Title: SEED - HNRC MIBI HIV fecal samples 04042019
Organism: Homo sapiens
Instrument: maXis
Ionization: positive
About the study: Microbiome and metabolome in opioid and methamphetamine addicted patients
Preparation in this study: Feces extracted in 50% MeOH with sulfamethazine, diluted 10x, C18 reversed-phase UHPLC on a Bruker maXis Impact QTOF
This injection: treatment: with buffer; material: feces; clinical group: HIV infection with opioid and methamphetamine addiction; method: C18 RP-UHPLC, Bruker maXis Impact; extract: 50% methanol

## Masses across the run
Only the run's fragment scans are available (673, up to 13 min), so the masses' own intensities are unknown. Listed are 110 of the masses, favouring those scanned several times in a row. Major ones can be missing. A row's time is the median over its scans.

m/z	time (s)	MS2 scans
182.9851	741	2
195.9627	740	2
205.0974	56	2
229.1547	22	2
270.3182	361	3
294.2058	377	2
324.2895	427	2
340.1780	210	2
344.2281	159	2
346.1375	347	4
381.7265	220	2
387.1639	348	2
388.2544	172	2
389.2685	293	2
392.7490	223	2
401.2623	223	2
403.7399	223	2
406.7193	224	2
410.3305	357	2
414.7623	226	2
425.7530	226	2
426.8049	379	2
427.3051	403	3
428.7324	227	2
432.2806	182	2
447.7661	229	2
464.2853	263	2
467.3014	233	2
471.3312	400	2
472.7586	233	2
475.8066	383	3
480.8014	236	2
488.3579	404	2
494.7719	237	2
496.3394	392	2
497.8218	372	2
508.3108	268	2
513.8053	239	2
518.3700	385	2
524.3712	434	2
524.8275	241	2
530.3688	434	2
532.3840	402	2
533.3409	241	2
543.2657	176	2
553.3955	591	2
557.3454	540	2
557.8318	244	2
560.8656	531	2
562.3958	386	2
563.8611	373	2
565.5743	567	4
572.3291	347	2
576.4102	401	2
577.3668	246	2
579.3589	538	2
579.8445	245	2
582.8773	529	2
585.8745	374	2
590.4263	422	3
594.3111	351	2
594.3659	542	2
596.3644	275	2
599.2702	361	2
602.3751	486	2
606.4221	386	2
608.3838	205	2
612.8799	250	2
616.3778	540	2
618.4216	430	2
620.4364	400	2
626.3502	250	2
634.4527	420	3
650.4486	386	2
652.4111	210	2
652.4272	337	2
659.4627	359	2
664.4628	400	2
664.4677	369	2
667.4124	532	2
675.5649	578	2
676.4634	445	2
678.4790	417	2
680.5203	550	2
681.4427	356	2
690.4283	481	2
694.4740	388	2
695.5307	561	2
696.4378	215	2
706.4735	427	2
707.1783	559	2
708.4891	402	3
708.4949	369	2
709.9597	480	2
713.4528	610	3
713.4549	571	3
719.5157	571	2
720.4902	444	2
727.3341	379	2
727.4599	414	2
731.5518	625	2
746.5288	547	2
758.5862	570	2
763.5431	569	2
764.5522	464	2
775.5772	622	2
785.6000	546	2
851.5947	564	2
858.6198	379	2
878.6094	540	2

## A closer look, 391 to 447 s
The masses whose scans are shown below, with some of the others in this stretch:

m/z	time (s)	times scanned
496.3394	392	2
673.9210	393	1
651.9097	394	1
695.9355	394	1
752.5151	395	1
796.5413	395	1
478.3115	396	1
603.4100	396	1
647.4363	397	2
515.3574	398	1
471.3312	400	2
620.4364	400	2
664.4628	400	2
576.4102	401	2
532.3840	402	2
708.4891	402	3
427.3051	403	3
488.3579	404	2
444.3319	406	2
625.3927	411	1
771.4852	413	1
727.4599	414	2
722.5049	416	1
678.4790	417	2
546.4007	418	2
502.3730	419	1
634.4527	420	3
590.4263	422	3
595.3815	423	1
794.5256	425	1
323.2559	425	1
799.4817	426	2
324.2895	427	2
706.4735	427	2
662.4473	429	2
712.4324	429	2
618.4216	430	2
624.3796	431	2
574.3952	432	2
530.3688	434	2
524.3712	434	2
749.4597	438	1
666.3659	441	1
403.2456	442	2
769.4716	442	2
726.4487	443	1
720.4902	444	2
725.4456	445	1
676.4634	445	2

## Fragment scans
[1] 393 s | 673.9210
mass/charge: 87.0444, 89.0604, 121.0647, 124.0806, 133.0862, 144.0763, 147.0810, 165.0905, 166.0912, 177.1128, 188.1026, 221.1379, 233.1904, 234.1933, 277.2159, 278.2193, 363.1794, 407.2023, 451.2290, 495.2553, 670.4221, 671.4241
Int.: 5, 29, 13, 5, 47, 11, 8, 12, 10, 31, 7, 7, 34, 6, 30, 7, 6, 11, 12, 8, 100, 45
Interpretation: Low-mass fragments fit 89.0604 C4H9O2+, 87.0444 C4H7O2+. Commonly read as 89.0604 (polyethylene glycol unit), though other structures fit. Formula: undetermined. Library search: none.

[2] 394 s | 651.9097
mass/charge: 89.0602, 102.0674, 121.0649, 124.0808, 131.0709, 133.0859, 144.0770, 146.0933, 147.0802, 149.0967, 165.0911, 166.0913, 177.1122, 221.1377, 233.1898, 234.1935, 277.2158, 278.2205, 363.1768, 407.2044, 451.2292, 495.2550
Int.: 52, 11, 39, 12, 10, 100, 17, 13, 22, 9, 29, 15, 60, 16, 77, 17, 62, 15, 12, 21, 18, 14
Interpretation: Low-mass fragments fit 149.0967 C10H13O+, 144.0770 C5H10N3O2+, 131.0709 C6H11O3+, 89.0602 C4H9O2+. Commonly read as 89.0602 (polyethylene glycol unit), though other structures fit. Formula: undetermined. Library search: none.

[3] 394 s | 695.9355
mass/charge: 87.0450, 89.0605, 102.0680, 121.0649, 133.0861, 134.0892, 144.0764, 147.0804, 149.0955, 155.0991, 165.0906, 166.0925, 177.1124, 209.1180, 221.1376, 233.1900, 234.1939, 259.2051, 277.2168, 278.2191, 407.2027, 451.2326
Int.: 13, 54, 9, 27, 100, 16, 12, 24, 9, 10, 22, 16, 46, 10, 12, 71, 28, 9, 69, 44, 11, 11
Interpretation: Low-mass fragments fit 89.0605 C4H9O2+, 87.0450 C4H7O2+. Commonly read as 89.0605 (polyethylene glycol unit), though other structures fit. Formula: undetermined. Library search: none.

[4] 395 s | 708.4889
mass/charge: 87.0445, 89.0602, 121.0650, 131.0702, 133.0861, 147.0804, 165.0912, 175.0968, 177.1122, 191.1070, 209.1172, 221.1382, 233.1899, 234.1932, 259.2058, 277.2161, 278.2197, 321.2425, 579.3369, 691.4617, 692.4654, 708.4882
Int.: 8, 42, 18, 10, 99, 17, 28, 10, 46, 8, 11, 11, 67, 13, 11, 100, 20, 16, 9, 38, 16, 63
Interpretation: C36H70NO12+; most likely C36H66O12 as [M+NH4]+. No structure assigned. (p = 0.88).
Structure candidates for C36H66O12 [M+NH4]+, most likely first: 0.41 Octoxynol-11, CC(C)(C)CC(C)(C)c1ccc(OCCOCCOCCOCCOCCOCCOCCOCCOCCOCCOCCO)cc1; 0.20 CCCCCCCCc1ccc(OCCOCCOCCOCCOCCOCCOCCOCCOCCOCCOCCO)cc1; 0.39 something else
Peak formulas, by exact mass: 87.0445: C4H7O2+; 89.0602: C4H9O2+; 121.0650: C8H9O+; 131.0702: C6H11O3+; 147.0804: C10H11O+; 165.0912: C10H13O2+; 175.0968: C8H15O4+; 191.1070: C12H15O2+; 209.1172: C12H17O3+; 221.1382: C10H21O5+; 233.1899: C16H25O+; 259.2058: C18H27O+; 277.2161: C18H29O2+; 321.2425: C20H33O3+; 579.3369: C28H51O12+; 691.4617: C36H67O12+ (NH3 lost); 708.4882: precursor

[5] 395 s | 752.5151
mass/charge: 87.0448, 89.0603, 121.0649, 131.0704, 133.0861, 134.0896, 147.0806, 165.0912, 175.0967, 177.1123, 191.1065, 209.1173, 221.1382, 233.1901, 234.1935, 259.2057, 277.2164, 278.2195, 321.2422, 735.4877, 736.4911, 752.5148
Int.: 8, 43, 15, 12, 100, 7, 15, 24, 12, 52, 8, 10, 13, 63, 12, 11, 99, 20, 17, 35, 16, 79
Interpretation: Tentatively CC(C)(C)CC(C)(C)c1ccc(OCCOCCOCCOCCOCCOCCOCCOCCOCCOCCOCCOCCO)cc1 or a related isomer (C38H70O13, [M+NH4]+). (p = 0.52).
Structure candidates for C38H70O13 [M+NH4]+, most likely first: 0.30 CC(C)(C)CC(C)(C)c1ccc(OCCOCCOCCOCCOCCOCCOCCOCCOCCOCCOCCOCCO)cc1; 0.12 CCCCCCCCc1ccc(OCCOCCOCCOCCOCCOCCOCCOCCOCCOCCOCCOCCO)cc1; 0.58 something else
Peak formulas, by exact mass: 87.0448: C4H7O2+; 89.0603: C4H9O2+; 121.0649: C8H9O+; 131.0704: C6H11O3+; 147.0806: C10H11O+; 165.0912: C10H13O2+; 175.0967: C8H15O4+; 191.1065: C12H15O2+; 209.1173: C12H17O3+; 221.1382: C10H21O5+; 233.1901: C16H25O+; 259.2057: C18H27O+; 277.2164: C18H29O2+; 321.2422: C20H33O3+; 735.4877: C38H71O13+ (NH3 lost); 752.5148: precursor

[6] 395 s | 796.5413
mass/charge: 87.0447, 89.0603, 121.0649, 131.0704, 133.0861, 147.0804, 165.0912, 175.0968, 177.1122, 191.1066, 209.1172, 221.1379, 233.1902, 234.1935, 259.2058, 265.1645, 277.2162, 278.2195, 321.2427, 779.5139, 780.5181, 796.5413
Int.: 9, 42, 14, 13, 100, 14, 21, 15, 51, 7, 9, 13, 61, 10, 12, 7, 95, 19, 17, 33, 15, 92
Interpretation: Tentatively Triton X-100.13, CC(C)(C)CC(C)(C)c1ccc(OCCOCCOCCOCCOCCOCCOCCOCCOCCOCCOCCOCCOCCO)cc1 or a related isomer (C40H74O14, [M+NH4]+). (p = 0.52). Likely class: Benzene and substituted derivatives.
Structure candidates for C40H74O14 [M+NH4]+, most likely first: 0.33 Triton X-100.13, CC(C)(C)CC(C)(C)c1ccc(OCCOCCOCCOCCOCCOCCOCCOCCOCCOCCOCCOCCOCCO)cc1; 0.11 CCCCCCCCc1ccc(OCCOCCOCCOCCOCCOCCOCCOCCOCCOCCOCCOCCOCCO)cc1; 0.56 something else
Peak formulas, by exact mass: 87.0447: C4H7O2+; 89.0603: C4H9O2+; 121.0649: C8H9O+; 131.0704: C6H11O3+; 147.0804: C10H11O+; 165.0912: C10H13O2+; 175.0968: C8H15O4+; 191.1066: C12H15O2+; 209.1172: C12H17O3+; 233.1902: C16H25O+; 259.2058: C18H27O+; 265.1645: C12H25O6+; 277.2162: C18H29O2+; 321.2427: C20H33O3+; 779.5139: C40H75O14+ (NH3 lost); 796.5413: precursor

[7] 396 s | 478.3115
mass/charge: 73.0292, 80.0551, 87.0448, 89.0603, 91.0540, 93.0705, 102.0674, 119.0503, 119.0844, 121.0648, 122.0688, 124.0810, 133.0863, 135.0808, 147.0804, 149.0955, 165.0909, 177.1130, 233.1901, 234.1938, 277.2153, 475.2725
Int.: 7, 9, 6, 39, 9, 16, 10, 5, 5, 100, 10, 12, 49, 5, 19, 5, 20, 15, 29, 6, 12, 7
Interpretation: Low-mass fragments fit 93.0705 C7H9+, 91.0540 C7H7+, 89.0603 C4H9O2+, 87.0448 C4H7O2+, 73.0292 C3H5O2+. Commonly read as 89.0603 (polyethylene glycol unit), though other structures fit. Formula: undetermined. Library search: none.

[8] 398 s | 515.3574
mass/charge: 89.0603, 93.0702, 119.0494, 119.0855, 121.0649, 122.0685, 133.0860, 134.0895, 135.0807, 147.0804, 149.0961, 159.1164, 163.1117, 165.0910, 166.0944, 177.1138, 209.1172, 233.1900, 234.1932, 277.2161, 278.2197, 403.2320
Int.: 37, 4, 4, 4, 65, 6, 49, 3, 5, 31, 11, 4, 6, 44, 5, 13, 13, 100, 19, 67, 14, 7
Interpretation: Tentatively CC(C)(C)CC(C)(C)c1ccc(OCCOCCOCCOCCOCCOCCOCCO)cc1 (C28H50O8, [M+H]+). (p = 0.65). Likely class: Benzene and substituted derivatives.
Structure candidates for C28H50O8 [M+H]+, most likely first: 0.65 CC(C)(C)CC(C)(C)c1ccc(OCCOCCOCCOCCOCCOCCOCCO)cc1; 0.03 CCCCCCCCc1ccc(OCCOCCOCCOCCOCCOCCOCCO)cc1; 0.32 something else
Peak formulas, by exact mass: 93.0702: C7H9+; 119.0494: C8H7O+; 121.0649: C8H9O+; 135.0807: C9H11O+; 147.0804: C10H11O+; 149.0961: C10H13O+; 163.1117: C11H15O+; 165.0910: C10H13O2+; 209.1172: C12H17O3+; 233.1900: C16H25O+; 277.2161: C18H29O2+; 403.2320: C20H35O8+

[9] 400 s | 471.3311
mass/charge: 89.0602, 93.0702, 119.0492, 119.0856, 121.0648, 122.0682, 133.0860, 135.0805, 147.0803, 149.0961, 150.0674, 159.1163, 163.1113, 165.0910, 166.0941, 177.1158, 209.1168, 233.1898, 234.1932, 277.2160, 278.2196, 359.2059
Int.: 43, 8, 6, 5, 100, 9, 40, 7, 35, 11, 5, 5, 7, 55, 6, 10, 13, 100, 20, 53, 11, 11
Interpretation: Tentatively CC(C)(C)CC(C)(C)c1ccc(OCCOCCOCCOCCOCCOCCO)cc1 (C26H46O7, [M+H]+). (p = 0.64).
Structure candidates for C26H46O7 [M+H]+, most likely first: 0.64 CC(C)(C)CC(C)(C)c1ccc(OCCOCCOCCOCCOCCOCCO)cc1; 0.36 something else
Peak formulas, by exact mass: 93.0702: C7H9+; 119.0492: C8H7O+; 119.0856: C9H11+; 121.0648: C8H9O+; 135.0805: C9H11O+; 147.0803: C10H11O+; 149.0961: C10H13O+; 165.0910: C10H13O2+; 209.1168: C12H17O3+; 233.1898: C16H25O+; 277.2160: C18H29O2+; 359.2059: C18H31O7+

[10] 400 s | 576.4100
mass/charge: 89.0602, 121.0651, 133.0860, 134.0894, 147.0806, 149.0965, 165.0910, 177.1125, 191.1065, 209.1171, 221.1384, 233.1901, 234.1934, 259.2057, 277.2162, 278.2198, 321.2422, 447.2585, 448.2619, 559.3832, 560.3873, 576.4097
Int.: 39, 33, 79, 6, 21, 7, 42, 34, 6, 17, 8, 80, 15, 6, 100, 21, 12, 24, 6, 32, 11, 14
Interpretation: Tentatively Anapoe-X-114, CC(C)(C)CC(C)(C)c1ccc(OCCOCCOCCOCCOCCOCCOCCOCCO)cc1 (C30H54O9, [M+NH4]+). (p = 0.59).
Structure candidates for C30H54O9 [M+NH4]+, most likely first: 0.59 Anapoe-X-114, CC(C)(C)CC(C)(C)c1ccc(OCCOCCOCCOCCOCCOCCOCCOCCO)cc1; 0.41 something else
Peak formulas, by exact mass: 89.0602: C4H9O2+; 121.0651: C8H9O+; 147.0806: C10H11O+; 149.0965: C10H13O+; 165.0910: C10H13O2+; 191.1065: C12H15O2+; 209.1171: C12H17O3+; 221.1384: C10H21O5+; 233.1901: C16H25O+; 259.2057: C18H27O+; 277.2162: C18H29O2+; 447.2585: C22H39O9+; 559.3832: C30H55O9+ (NH3 lost); 576.4097: precursor

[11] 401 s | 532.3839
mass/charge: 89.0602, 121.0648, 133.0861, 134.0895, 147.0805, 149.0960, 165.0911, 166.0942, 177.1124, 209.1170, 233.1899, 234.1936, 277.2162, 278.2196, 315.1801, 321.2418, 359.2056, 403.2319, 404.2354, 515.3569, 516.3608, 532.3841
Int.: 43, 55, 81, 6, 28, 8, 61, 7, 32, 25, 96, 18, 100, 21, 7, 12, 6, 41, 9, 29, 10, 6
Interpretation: Comes out with scan 8, and the two masses fit one molecule, C28H50O8, as [M+H]+ there and [M+NH4]+ here. Likely CC(C)(C)CC(C)(C)c1ccc(OCCOCCOCCOCCOCCOCCOCCO)cc1 (C28H50O8, [M+NH4]+). (p = 0.76).
Structure candidates for C28H50O8 [M+NH4]+, most likely first: 0.76 CC(C)(C)CC(C)(C)c1ccc(OCCOCCOCCOCCOCCOCCOCCO)cc1; 0.24 something else
Peak formulas, by exact mass: 121.0648: C8H9O+; 147.0805: C10H11O+; 149.0960: C10H13O+; 165.0911: C10H13O2+; 209.1170: C12H17O3+; 233.1899: C16H25O+ (piece *CCOc1ccc(C(C)(C)CC(C)(C)C)cc1); 277.2162: C18H29O2+ (piece *CCOCCOc1ccc(C(C)(C)CC(C)(C)C)cc1); 315.1801: C16H27O6+; 403.2319: C20H35O8+ (piece *c1ccc(OCCOCCOCCOCCOCCOCCOCCO)cc1); 515.3569: C28H51O8+ (NH3 lost); 532.3841: precursor

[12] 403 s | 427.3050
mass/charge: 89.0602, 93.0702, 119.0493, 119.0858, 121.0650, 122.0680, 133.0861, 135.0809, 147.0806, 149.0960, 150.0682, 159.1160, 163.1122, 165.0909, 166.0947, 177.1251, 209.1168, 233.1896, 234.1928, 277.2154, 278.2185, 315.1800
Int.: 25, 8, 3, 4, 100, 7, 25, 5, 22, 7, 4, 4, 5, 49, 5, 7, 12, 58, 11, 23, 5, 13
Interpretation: Tentatively CC(C)(C)CC(C)(C)c1ccc(OCCOCCOCCOCCOCCO)cc1 (C24H42O6, [M+H]+). (p = 0.65). Likely class: Benzene and substituted derivatives.
Structure candidates for C24H42O6 [M+H]+, most likely first: 0.65 CC(C)(C)CC(C)(C)c1ccc(OCCOCCOCCOCCOCCO)cc1; 0.04 CCCCCC(C)(C)c1ccc(OCCOCCOCCOCCOCCO)cc1; 0.31 something else
Peak formulas, by exact mass: 93.0702: C7H9+; 119.0858: C9H11+; 121.0650: C8H9O+; 135.0809: C9H11O+; 147.0806: C10H11O+; 149.0960: C10H13O+; 163.1122: C11H15O+; 165.0909: C10H13O2+; 209.1168: C12H17O3+; 233.1896: C16H25O+; 315.1800: C16H27O6+

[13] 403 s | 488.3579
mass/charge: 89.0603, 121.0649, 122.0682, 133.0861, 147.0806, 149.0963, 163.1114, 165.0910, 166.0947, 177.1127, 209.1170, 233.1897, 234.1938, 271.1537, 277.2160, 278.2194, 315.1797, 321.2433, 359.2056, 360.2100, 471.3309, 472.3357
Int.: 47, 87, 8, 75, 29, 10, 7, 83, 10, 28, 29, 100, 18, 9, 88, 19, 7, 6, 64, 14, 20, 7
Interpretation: Elutes with scan 9, and the two masses fit one molecule, C26H46O7, as [M+H]+ there and [M+NH4]+ here. Likely CC(C)(C)CC(C)(C)c1ccc(OCCOCCOCCOCCOCCOCCO)cc1 (C26H46O7, [M+NH4]+). (p = 0.71). Likely class: Benzene and substituted derivatives.
Structure candidates for C26H46O7 [M+NH4]+, most likely first: 0.71 CC(C)(C)CC(C)(C)c1ccc(OCCOCCOCCOCCOCCOCCO)cc1; 0.29 something else
Peak formulas, by exact mass: 121.0649: C8H9O+; 147.0806: C10H11O+; 149.0963: C10H13O+; 163.1114: C11H15O+; 165.0910: C10H13O2+; 209.1170: C12H17O3+; 233.1897: C16H25O+ (piece *CCOc1ccc(C(C)(C)CC(C)(C)C)cc1); 271.1537: C14H23O5+; 315.1797: C16H27O6+; 471.3309: C26H47O7+ (NH3 lost)

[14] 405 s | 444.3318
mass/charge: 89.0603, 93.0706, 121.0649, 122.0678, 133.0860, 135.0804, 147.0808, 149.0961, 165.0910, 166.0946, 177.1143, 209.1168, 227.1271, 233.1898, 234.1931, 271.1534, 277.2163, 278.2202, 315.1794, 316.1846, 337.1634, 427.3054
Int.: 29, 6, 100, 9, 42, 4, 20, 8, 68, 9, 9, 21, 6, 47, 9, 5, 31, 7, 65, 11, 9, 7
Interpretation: Comes out with scan 12, and the two masses fit one molecule, C24H42O6, as [M+H]+ there and [M+NH4]+ here. Tentatively CC(C)(C)CC(C)(C)c1ccc(OCCOCCOCCOCCOCCO)cc1 (C24H42O6, [M+NH4]+). (p = 0.68). Likely class: Benzene and substituted derivatives.
Structure candidates for C24H42O6 [M+NH4]+, most likely first: 0.68 CC(C)(C)CC(C)(C)c1ccc(OCCOCCOCCOCCOCCO)cc1; 0.04 CCCCCC(C)(C)c1ccc(OCCOCCOCCOCCOCCO)cc1; 0.28 something else
Peak formulas, by exact mass: 93.0706: C7H9+; 121.0649: C8H9O+; 135.0804: C9H11O+; 147.0808: C10H11O+; 149.0961: C10H13O+; 165.0910: C10H13O2+; 233.1898: C16H25O+; 427.3054: C24H43O6+ (NH3 lost)

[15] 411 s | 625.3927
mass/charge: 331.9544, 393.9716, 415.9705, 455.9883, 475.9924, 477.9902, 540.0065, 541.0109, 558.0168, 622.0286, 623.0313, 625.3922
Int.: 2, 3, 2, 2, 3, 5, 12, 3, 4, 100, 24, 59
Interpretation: The ion is C32H58NaO10+. Another ion of the same compound would help confirm this. Much of the strong signal is not assigned to this ion.

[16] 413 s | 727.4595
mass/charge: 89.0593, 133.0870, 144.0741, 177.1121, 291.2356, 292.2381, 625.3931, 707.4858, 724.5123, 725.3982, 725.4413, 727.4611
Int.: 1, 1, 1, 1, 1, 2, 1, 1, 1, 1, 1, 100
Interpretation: Tentative composition C37H68NaO12+. This scan alone may not settle the call.

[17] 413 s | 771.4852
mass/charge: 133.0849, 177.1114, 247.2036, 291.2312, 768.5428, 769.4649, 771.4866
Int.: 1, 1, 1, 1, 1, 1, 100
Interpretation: Tentative composition C39H72NaO13+. Another ion of the same compound would help confirm this.

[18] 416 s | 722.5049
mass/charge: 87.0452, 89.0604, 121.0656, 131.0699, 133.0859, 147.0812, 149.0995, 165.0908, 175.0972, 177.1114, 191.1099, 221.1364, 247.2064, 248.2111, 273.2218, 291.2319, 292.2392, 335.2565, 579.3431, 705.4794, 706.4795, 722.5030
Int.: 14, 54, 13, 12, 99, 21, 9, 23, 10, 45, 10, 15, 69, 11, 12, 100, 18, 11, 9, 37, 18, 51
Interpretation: Tentatively CCCCCCCCCc1ccc(OCCOCCOCCOCCOCCOCCOCCOCCOCCOCCOCCO)cc1 or a related isomer (C37H68O12, [M+NH4]+). (p = 0.52).
Structure candidates for C37H68O12 [M+NH4]+, most likely first: 0.27 CCCCCCCCCc1ccc(OCCOCCOCCOCCOCCOCCOCCOCCOCCOCCOCCO)cc1; 0.14 CCCCCCC(C)(C)c1ccc(OCCOCCOCCOCCOCCOCCOCCOCCOCCOCCOCCO)cc1; 0.03 CCC(C)CCC(CC)c1ccc(OCCOCCOCCOCCOCCOCCOCCOCCOCCOCCOCCO)cc1; 0.56 something else
Peak formulas, by exact mass: 87.0452: C4H7O2+; 89.0604: C4H9O2+; 121.0656: C8H9O+; 131.0699: C6H11O3+; 147.0812: C10H11O+; 165.0908: C10H13O2+; 175.0972: C8H15O4+; 247.2064: C17H27O+; 273.2218: C19H29O+; 291.2319: C19H31O2+; 292.2392: C19H32O2+•; 705.4794: C37H69O12+ (NH3 lost); 706.4795: C36H68NO12+ (CH4 lost); 722.5030: precursor

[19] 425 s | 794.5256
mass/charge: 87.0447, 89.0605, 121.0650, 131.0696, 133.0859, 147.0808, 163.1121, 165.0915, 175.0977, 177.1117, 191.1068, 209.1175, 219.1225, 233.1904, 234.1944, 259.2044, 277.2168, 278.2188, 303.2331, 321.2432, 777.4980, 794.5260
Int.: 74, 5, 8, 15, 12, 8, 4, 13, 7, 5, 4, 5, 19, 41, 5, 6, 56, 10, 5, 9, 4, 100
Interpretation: C40H76NO14+; most likely C40H72O14 as [M+NH4]+. No structure assigned. (p = 0.95).
Structure candidates for C40H72O14 [M+NH4]+, most likely first: 0.28 CCCCCCCCc1ccc(OCCOCCOCCOCCOCCOCCOCCOCCOCCOCCOCCOCCOC(C)=O)cc1; 0.08 CC(=O)OCCOCCOCCOCCOCCOCCOCCOCCOCCOCCOCCOCCOc1ccc(C(C)(C)CC(C)(C)C)cc1 (in silico); 0.64 something else
Peak formulas, by exact mass: 87.0447: C4H7O2+; 89.0605: C4H9O2+; 121.0650: C8H9O+; 147.0808: C10H11O+; 163.1121: C11H15O+; 165.0915: C10H13O2+; 175.0977: C8H15O4+; 191.1068: C12H15O2+; 209.1175: C12H17O3+; 219.1225: C10H19O5+; 233.1904: C16H25O+; 277.2168: C18H29O2+; 303.2331: C20H31O2+; 321.2432: C20H33O3+; 777.4980: C40H73O14+ (NH3 lost); 794.5260: precursor

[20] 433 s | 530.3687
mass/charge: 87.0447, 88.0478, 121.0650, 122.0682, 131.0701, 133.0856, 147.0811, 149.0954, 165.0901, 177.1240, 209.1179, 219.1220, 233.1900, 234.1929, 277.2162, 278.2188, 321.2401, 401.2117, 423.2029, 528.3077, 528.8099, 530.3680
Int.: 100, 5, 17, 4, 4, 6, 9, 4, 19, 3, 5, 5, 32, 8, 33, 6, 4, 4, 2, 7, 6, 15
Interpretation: C28H52NO8+; most likely C28H48O8 as [M+NH4]+. No structure assigned. (p = 0.97).
Structure candidates for C28H48O8 [M+NH4]+, most likely first: 0.27 CCCCCCCCc1ccc(OCCOCCOCCOCCOCCOCCOC(C)=O)cc1; 0.73 something else
Peak formulas, by exact mass: 87.0447: C4H7O2+; 121.0650: C8H9O+; 131.0701: C6H11O3+; 147.0811: C10H11O+; 209.1179: C12H17O3+; 233.1900: C16H25O+; 277.2162: C18H29O2+; 530.3680: precursor

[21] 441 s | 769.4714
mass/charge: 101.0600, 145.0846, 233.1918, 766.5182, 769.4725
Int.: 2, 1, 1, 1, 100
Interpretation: C39H70NaO13+; most likely C39H70O13 as [M+Na]+. No structure assigned. Another ion of the same compound would help confirm this. (p = 0.92).
Peak formulas, by exact mass: 101.0600: C5H9O2+; 233.1918: C16H25O+; 769.4725: precursor

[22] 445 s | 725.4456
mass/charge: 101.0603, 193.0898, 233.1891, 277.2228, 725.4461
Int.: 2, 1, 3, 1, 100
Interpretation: C37H66NaO12+; most likely C37H66O12 as [M+Na]+. No structure assigned. Another ion of the same compound would help confirm this. (p = 0.92).
Peak formulas, by exact mass: 101.0603: C5H9O2+; 233.1891: C14H26NaO+; 725.4461: precursor

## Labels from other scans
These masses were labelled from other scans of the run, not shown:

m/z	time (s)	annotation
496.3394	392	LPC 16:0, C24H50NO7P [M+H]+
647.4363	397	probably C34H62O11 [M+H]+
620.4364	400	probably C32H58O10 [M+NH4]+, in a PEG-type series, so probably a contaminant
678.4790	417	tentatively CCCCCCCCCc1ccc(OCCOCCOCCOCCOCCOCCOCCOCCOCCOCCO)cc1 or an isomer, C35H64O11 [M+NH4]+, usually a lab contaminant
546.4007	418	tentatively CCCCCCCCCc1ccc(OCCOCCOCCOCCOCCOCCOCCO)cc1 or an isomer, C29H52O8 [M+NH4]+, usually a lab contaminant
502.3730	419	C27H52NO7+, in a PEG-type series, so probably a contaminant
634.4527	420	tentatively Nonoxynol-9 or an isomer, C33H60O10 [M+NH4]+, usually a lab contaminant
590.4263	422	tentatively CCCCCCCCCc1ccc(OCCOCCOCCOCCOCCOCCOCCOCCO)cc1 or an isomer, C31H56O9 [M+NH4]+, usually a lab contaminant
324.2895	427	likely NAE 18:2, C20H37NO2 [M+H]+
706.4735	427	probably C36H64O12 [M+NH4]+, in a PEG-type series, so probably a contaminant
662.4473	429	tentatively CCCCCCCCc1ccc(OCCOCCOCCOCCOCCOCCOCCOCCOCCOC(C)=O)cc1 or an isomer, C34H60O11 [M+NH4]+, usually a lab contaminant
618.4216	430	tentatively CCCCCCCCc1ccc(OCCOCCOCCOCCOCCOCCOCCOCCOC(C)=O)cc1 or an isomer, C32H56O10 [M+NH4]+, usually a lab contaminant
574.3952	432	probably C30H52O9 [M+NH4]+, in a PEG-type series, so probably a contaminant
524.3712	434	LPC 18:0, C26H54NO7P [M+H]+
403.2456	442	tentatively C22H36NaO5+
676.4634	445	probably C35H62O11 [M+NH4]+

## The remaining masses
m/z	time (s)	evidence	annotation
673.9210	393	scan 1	not assigned
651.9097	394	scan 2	not assigned
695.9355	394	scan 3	not assigned
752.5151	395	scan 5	tentatively CC(C)(C)CC(C)(C)c1ccc(OCCOCCOCCOCCOCCOCCOCCOCCOCCOCCOCCOCCO)cc1 or an isomer, C38H70O13 [M+NH4]+, usually a lab contaminant
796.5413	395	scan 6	tentatively Triton X-100.13 or an isomer, C40H74O14 [M+NH4]+, usually a lab contaminant
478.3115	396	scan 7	not assigned
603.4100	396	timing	probably [M+H]+ of the molecule that gives 620.4364 (C32H58O10), in a PEG-type series, so probably a contaminant
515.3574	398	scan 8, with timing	probably [M+H]+ of the molecule that gives 532.3840 (C28H50O8), usually a lab contaminant
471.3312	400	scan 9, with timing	probably [M+H]+ of the molecule that gives 488.3579 (C26H46O7), usually a lab contaminant
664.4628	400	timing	probably [M+NH4]+ of the molecule that gives 647.4363 (C34H62O11)
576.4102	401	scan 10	tentatively Anapoe-X-114, C30H54O9 [M+NH4]+, usually a lab contaminant
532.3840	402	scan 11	likely CC(C)(C)CC(C)(C)c1ccc(OCCOCCOCCOCCOCCOCCOCCO)cc1, C28H50O8 [M+NH4]+, usually a lab contaminant
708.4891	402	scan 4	probably C36H66O12 [M+NH4]+, in a PEG-type series, so probably a contaminant
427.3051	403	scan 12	tentatively CC(C)(C)CC(C)(C)c1ccc(OCCOCCOCCOCCOCCO)cc1, C24H42O6 [M+H]+, usually a lab contaminant
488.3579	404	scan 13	likely CC(C)(C)CC(C)(C)c1ccc(OCCOCCOCCOCCOCCOCCO)cc1, C26H46O7 [M+NH4]+, usually a lab contaminant
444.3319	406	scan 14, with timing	probably [M+NH4]+ of the molecule that gives 427.3051 (tentatively CC(C)(C)CC(C)(C)c1ccc(OCCOCCOCCOCCOCCO)cc1), usually a lab contaminant
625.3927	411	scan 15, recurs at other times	probably C32H58NaO10+ (the spectrum may be mixed) (perhaps background, or a peak's tail)
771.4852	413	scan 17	tentatively C39H72NaO13+
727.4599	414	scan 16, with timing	probably [M+Na]+ of the molecule that gives 722.5049 (C37H68O12), usually a lab contaminant
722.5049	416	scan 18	tentatively CCCCCCCCCc1ccc(OCCOCCOCCOCCOCCOCCOCCOCCOCCOCCOCCO)cc1 or an isomer, C37H68O12 [M+NH4]+, usually a lab contaminant
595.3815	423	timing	probably [M+Na]+ of the molecule that gives 590.4263 (tentatively CCCCCCCCCc1ccc(OCCOCCOCCOCCOCCOCCOCCOCCO)cc1 or an isomer), usually a lab contaminant
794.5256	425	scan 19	probably C40H72O14 [M+NH4]+, in a PEG-type series, so probably a contaminant
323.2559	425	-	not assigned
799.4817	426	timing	probably [M+Na]+ of the molecule that gives 794.5256 (C40H72O14), in a PEG-type series, so probably a contaminant
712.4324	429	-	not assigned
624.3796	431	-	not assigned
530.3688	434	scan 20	probably C28H48O8 [M+NH4]+, in a PEG-type series, so probably a contaminant
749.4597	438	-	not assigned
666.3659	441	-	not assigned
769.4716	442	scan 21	probably C39H70O13 [M+Na]+
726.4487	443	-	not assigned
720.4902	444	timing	probably [M+NH4]+ of the molecule that gives 725.4456 (C37H66O12)
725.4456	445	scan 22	probably C37H66O12 [M+Na]+

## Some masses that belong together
- At 397 s, 2 masses probably come from one molecule, C34H62O11: 647.4363 [M+H]+ and 664.4628 [M+NH4]+.
- At 400 s, 2 masses probably come from one molecule, C32H58O10, in a PEG-type series, so probably a contaminant: 620.4364 [M+NH4]+ and 603.4100 [M+H]+.
- At 402 s, 2 masses probably come from one molecule, likely CC(C)(C)CC(C)(C)c1ccc(OCCOCCOCCOCCOCCOCCOCCO)cc1 (C28H50O8), usually a lab contaminant: 532.3840 [M+NH4]+ and 515.3574 [M+H]+.
- At 403 s, 2 masses probably come from one molecule, tentatively CC(C)(C)CC(C)(C)c1ccc(OCCOCCOCCOCCOCCO)cc1 (C24H42O6), usually a lab contaminant: 427.3051 [M+H]+ and 444.3319 [M+NH4]+.
- At 404 s, 2 masses probably come from one molecule, likely CC(C)(C)CC(C)(C)c1ccc(OCCOCCOCCOCCOCCOCCO)cc1 (C26H46O7), usually a lab contaminant: 488.3579 [M+NH4]+ and 471.3312 [M+H]+.
- At 416 s, 2 masses probably come from one molecule, tentatively CCCCCCCCCc1ccc(OCCOCCOCCOCCOCCOCCOCCOCCOCCOCCOCCO)cc1 or an isomer (C37H68O12), usually a lab contaminant: 722.5049 [M+NH4]+ and 727.4599 [M+Na]+.
- At 422 s, 2 masses probably come from one molecule, tentatively CCCCCCCCCc1ccc(OCCOCCOCCOCCOCCOCCOCCOCCO)cc1 or an isomer (C31H56O9), usually a lab contaminant: 590.4263 [M+NH4]+ and 595.3815 [M+Na]+.
- At 425 s, 2 masses probably come from one molecule, C40H72O14, in a PEG-type series, so probably a contaminant: 794.5256 [M+NH4]+ and 799.4817 [M+Na]+.
- At 445 s, 2 masses probably come from one molecule, C37H66O12: 725.4456 [M+Na]+ and 720.4902 [M+NH4]+.